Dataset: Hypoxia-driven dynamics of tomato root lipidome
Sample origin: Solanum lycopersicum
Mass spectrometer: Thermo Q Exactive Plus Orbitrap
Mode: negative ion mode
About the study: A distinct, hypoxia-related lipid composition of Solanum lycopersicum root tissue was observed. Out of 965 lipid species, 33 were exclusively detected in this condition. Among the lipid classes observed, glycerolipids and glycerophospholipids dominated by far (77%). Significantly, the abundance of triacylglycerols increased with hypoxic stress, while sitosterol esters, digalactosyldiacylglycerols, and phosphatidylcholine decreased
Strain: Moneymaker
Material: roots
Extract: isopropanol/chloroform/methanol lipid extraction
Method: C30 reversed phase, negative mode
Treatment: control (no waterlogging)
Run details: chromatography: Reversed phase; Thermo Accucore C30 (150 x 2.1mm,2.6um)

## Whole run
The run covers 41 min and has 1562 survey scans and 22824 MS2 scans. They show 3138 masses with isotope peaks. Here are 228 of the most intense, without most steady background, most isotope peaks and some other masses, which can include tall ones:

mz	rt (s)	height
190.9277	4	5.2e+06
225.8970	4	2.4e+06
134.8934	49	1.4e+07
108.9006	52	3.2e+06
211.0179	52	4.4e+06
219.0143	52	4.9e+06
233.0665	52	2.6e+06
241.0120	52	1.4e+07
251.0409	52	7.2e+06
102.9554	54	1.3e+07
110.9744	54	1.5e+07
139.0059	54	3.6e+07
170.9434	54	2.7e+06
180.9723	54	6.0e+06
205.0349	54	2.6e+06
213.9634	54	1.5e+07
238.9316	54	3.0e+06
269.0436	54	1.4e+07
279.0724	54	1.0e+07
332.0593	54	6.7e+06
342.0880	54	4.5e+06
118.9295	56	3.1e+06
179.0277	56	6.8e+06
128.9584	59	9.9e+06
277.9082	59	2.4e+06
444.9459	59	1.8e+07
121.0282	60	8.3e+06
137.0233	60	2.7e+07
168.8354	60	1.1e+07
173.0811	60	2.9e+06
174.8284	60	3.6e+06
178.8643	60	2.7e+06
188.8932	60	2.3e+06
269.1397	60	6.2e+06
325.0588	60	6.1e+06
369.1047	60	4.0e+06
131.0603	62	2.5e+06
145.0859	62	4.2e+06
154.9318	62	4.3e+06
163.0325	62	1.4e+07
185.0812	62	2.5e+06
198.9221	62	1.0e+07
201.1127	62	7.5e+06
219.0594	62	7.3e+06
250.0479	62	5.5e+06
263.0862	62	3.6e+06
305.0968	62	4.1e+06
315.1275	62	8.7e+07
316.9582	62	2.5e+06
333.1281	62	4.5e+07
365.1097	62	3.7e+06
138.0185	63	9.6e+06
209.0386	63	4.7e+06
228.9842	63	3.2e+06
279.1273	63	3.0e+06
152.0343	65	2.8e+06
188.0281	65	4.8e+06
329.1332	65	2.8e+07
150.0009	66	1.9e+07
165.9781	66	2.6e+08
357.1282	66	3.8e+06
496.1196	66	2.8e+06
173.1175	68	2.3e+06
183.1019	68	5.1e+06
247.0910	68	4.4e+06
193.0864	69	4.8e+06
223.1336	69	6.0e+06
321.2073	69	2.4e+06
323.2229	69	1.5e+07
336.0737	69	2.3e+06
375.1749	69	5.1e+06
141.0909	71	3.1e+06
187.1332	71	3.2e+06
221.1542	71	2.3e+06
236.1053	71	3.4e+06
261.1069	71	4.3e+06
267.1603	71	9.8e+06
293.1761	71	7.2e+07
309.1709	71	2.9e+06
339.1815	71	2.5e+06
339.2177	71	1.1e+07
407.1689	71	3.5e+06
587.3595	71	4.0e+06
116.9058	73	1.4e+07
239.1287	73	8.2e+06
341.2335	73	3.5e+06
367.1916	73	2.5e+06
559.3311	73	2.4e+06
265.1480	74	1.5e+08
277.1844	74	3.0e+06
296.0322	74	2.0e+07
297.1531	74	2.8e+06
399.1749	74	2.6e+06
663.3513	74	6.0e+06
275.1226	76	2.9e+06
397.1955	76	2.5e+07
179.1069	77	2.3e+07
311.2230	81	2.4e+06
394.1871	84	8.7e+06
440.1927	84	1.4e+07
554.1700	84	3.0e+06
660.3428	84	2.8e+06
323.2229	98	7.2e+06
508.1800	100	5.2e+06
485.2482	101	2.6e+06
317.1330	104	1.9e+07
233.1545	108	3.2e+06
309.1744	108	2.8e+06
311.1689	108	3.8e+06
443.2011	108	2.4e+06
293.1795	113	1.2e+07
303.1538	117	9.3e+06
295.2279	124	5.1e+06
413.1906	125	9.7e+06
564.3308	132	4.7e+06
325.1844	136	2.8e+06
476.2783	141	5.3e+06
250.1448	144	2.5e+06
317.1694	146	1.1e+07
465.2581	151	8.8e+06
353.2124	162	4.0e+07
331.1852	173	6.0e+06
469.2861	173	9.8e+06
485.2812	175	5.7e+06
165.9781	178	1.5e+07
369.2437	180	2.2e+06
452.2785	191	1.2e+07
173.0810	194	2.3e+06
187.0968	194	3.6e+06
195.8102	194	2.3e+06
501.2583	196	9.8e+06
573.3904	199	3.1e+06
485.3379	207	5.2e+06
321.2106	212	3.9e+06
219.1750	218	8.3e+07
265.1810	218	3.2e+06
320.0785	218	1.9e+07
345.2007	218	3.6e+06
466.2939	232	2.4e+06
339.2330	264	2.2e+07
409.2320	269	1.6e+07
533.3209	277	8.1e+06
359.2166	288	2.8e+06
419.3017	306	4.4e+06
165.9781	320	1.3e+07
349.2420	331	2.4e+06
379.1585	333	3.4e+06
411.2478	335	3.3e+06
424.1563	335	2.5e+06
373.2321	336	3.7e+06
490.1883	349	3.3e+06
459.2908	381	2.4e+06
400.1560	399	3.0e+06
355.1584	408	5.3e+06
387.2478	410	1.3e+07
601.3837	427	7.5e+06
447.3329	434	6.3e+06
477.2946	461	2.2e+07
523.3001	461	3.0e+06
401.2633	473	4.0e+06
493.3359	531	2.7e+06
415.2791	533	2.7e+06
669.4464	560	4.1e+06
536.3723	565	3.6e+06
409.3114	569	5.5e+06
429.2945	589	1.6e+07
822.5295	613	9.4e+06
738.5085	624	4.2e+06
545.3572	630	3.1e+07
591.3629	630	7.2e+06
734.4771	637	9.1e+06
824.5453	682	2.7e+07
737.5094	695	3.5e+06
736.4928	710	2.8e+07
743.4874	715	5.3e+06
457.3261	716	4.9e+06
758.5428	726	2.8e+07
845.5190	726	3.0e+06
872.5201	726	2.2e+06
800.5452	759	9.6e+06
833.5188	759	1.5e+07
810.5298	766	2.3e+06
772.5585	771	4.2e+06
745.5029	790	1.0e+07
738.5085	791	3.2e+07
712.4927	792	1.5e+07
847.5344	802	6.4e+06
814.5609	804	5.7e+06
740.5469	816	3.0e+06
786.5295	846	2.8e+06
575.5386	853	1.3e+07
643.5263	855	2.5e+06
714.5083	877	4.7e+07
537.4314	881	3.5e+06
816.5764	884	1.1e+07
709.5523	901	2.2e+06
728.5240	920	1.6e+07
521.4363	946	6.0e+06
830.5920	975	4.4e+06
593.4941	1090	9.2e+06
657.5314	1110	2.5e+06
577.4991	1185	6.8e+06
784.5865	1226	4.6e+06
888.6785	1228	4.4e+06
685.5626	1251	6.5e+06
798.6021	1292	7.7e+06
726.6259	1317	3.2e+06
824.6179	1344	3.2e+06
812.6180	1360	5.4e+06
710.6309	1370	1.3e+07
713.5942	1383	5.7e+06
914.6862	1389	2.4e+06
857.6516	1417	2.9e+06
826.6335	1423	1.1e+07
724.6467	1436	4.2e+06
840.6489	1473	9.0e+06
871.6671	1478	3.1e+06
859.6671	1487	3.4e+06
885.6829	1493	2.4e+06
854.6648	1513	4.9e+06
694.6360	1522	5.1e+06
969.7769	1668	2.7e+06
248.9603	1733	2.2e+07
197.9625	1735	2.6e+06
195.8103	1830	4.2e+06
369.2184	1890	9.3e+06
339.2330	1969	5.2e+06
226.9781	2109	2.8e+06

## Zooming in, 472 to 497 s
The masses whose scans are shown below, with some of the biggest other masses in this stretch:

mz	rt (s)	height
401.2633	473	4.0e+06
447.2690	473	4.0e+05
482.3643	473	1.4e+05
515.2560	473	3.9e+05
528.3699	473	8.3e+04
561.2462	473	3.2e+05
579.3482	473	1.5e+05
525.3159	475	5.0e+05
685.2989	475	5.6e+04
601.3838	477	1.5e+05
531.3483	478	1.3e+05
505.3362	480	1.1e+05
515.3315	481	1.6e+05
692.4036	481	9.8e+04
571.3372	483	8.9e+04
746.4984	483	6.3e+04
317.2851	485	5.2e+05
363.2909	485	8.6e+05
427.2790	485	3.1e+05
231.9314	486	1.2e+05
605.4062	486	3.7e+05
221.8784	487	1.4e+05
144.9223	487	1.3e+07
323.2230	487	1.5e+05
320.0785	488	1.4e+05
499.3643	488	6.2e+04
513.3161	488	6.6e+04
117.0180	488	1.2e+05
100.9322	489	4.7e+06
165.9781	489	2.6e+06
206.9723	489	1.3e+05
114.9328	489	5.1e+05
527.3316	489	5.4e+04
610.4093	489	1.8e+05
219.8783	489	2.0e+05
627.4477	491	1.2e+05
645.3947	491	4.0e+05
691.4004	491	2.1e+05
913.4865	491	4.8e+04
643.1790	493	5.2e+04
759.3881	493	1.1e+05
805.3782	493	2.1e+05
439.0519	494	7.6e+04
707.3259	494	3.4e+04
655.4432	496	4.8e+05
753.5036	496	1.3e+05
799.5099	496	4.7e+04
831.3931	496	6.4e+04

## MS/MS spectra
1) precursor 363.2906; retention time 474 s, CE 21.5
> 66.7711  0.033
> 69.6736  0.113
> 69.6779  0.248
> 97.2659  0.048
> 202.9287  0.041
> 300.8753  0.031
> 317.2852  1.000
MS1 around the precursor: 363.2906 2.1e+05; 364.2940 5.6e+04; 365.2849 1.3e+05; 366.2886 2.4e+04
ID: Precursor loses CH2O2 to 317.2852. Composition C23H39O3-; not identified further.

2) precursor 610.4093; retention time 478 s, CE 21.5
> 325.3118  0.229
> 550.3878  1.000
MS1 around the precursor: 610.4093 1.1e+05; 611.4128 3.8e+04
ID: Assigned ions: 550.3878 C28H57NO7P-, 325.3118 C21H41O2-. Fragments are those of a lysophosphatidylcholine. Mass fits LPC 21:0, C29H60NO7P, as [M+HCOO]-.

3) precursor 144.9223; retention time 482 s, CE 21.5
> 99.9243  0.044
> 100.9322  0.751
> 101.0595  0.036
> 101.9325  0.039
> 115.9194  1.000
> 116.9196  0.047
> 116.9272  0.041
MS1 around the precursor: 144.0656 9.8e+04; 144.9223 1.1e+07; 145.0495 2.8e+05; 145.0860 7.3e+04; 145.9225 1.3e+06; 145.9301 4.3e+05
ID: Likely inorganic or metal-containing ion.

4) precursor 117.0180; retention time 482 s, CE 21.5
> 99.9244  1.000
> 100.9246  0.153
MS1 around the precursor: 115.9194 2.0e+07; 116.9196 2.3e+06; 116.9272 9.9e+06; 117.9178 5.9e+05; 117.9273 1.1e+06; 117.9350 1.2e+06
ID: Likely inorganic or metal-containing ion. This scan alone may not settle the call. The spectrum may be mixed.

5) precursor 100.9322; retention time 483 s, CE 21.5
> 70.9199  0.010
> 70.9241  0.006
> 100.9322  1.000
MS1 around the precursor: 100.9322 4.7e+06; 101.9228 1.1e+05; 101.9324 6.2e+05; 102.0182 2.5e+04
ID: Likely inorganic or metal-containing ion. This scan alone may not settle the call.

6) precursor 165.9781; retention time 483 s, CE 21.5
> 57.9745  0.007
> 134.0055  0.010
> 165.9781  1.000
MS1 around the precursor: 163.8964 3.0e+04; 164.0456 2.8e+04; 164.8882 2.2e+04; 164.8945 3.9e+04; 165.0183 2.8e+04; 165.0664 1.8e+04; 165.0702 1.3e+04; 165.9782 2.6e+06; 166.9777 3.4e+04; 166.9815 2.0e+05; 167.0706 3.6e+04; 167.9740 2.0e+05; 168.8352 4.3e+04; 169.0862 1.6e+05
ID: Likely inorganic or metal-containing ion. This scan alone may not settle the call.

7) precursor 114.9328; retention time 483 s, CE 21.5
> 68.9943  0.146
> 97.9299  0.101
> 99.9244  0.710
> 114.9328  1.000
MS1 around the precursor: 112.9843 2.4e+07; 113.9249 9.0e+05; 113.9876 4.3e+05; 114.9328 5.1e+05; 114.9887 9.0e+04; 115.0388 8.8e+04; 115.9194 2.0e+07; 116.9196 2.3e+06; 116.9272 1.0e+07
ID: Likely inorganic or metal-containing ion. This scan alone may not settle the call.

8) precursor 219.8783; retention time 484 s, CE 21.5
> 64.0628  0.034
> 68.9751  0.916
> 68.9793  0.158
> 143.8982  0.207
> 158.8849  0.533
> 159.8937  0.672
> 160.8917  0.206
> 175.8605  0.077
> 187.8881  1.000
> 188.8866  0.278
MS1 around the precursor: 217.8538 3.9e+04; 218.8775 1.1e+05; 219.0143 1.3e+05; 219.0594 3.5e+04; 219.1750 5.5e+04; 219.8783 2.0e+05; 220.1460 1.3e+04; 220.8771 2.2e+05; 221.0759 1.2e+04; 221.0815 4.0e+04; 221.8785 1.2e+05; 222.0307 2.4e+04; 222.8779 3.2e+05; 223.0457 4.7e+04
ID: Likely inorganic or metal-containing ion.

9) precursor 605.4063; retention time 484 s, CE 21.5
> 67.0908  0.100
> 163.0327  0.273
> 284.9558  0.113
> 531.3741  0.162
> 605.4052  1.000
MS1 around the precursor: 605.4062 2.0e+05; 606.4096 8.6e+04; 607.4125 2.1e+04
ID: Best ion formula, uncertain: C35H57O8-. This scan alone may not settle the call.

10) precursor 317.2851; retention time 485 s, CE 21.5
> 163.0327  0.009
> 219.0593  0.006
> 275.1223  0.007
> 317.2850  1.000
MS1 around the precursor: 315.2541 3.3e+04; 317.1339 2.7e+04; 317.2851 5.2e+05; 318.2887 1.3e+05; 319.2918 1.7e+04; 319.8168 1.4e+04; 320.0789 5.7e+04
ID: Appears at about the same time as scan 1, which has this ion among its fragments, so it may be a piece broken off in the ion source. Without that clue: Composition C22H37O-; not identified further. This ion alone may not settle the call.

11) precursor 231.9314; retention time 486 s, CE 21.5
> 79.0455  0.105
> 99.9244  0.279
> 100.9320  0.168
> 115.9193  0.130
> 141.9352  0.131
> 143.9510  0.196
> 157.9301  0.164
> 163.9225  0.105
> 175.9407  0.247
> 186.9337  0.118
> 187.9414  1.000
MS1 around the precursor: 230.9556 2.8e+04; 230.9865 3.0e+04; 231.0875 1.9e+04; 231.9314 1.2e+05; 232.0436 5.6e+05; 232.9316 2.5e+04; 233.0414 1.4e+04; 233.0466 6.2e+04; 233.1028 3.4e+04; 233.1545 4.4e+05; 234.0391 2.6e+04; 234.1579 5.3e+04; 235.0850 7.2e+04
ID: Likely inorganic or metal-containing ion. The spectrum may be mixed.

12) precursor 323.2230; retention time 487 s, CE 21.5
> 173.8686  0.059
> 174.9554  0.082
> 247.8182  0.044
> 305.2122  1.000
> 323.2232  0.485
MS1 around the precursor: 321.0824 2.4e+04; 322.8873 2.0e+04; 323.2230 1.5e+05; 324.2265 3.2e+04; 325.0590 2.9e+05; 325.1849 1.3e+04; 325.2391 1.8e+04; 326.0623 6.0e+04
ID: Precursor loses H2O to 305.2122. Composition C19H31O4-; not identified further. This scan alone may not settle the call.
Ranked candidates for C19H32O4 [M-H]-:
CC12CCC3C(CCC4CCCCC43C)C1C(O)(O)C(O)(O)C2 (0.05)
CC12CCCC1C1CCC3CCC(O)(O)C(O)(O)C3(C)C1CC2 (0.03)
something else (0.92)

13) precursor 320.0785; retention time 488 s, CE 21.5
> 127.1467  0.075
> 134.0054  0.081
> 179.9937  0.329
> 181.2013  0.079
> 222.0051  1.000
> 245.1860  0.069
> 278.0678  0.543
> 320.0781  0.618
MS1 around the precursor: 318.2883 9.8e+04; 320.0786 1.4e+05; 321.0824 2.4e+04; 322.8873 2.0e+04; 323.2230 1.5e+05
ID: Precursor loses C2H2O to 278.0678. Fragments: 278.0678 C14H16NOS2-, 222.0051 C10H8NOS2-. Best ion formula, uncertain: C16H18NO2S2-.

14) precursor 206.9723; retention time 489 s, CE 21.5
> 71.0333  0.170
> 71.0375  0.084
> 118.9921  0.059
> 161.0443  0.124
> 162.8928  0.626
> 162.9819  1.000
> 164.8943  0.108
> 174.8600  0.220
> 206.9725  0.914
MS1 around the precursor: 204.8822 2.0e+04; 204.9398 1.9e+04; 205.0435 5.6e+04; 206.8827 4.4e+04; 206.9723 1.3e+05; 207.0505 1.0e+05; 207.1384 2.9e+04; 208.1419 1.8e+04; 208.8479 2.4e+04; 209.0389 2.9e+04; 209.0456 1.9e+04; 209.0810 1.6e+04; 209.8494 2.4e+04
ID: Likely inorganic or metal-containing ion. The spectrum may be mixed.

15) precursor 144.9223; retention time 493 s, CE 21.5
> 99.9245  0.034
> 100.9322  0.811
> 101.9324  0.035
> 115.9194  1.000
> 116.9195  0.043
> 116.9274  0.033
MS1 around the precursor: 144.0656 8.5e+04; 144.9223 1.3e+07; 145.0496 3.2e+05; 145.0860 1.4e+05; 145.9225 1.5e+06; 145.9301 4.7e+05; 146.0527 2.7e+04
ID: Likely inorganic or metal-containing ion.

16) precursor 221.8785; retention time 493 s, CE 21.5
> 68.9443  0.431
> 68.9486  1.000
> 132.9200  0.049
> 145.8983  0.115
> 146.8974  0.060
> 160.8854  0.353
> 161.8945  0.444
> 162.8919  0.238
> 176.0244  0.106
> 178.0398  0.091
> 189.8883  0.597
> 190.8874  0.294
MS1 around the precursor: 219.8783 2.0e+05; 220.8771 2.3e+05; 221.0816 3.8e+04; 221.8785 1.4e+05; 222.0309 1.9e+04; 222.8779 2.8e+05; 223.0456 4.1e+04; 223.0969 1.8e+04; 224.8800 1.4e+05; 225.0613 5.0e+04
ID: Likely inorganic or metal-containing ion.

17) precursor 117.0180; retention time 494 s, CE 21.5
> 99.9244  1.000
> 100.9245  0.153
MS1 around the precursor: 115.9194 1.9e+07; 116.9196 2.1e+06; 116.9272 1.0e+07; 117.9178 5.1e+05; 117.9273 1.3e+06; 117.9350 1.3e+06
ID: Likely inorganic or metal-containing ion. This scan alone may not settle the call. The spectrum may be mixed.

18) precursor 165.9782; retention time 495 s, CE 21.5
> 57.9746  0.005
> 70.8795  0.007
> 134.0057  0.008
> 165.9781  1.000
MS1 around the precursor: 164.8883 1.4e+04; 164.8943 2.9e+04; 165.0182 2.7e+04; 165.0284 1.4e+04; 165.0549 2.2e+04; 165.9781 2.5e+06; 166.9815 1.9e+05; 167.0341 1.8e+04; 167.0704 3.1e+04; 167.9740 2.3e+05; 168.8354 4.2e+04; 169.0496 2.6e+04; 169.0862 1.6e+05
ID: Likely inorganic or metal-containing ion. This scan alone may not settle the call.

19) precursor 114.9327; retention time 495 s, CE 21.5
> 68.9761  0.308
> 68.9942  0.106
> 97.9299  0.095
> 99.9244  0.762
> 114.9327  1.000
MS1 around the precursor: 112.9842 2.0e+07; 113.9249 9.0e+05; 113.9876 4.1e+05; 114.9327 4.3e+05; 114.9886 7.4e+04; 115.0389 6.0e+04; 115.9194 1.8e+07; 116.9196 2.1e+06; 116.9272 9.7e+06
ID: Likely inorganic or metal-containing ion. This scan alone may not settle the call.

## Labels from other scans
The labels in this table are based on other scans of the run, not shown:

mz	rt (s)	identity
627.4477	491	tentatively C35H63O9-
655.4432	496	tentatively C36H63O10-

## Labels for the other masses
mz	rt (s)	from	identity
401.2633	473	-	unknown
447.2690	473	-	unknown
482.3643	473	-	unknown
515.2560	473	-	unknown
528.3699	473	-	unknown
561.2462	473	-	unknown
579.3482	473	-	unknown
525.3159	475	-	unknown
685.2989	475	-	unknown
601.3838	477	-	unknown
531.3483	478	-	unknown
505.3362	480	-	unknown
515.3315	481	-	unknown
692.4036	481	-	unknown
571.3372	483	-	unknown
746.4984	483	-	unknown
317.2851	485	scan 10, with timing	C22H37O-, probably an in-source fragment of the molecule that gives 363.2909 (C23H39O3-)
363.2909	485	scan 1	C23H39O3-
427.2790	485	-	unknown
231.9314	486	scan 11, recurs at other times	probably an inorganic or metal-containing ion (perhaps background, or a peak's tail)
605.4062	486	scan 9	tentatively C35H57O8-
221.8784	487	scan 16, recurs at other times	probably an inorganic or metal-containing ion (perhaps background, or a peak's tail)
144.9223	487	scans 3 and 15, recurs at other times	probably an inorganic or metal-containing ion (perhaps background, or a peak's tail)
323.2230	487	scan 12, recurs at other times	probably C19H31O4- (perhaps background, or a peak's tail)
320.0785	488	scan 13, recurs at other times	tentatively C16H18NO2S2- (perhaps background, or a peak's tail)
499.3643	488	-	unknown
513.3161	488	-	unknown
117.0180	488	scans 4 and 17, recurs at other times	probably an inorganic or metal-containing ion (perhaps background, or a peak's tail)
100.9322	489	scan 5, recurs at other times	probably an inorganic or metal-containing ion (perhaps background, or a peak's tail)
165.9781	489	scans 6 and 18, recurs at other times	probably an inorganic or metal-containing ion (perhaps background, or a peak's tail)
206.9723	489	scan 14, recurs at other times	probably an inorganic or metal-containing ion (perhaps background, or a peak's tail)
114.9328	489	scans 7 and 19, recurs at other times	probably an inorganic or metal-containing ion (perhaps background, or a peak's tail)
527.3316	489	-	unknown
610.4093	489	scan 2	LPC 21:0, C29H60NO7P [M+HCOO]-
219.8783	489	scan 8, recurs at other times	probably an inorganic or metal-containing ion (perhaps background, or a peak's tail)
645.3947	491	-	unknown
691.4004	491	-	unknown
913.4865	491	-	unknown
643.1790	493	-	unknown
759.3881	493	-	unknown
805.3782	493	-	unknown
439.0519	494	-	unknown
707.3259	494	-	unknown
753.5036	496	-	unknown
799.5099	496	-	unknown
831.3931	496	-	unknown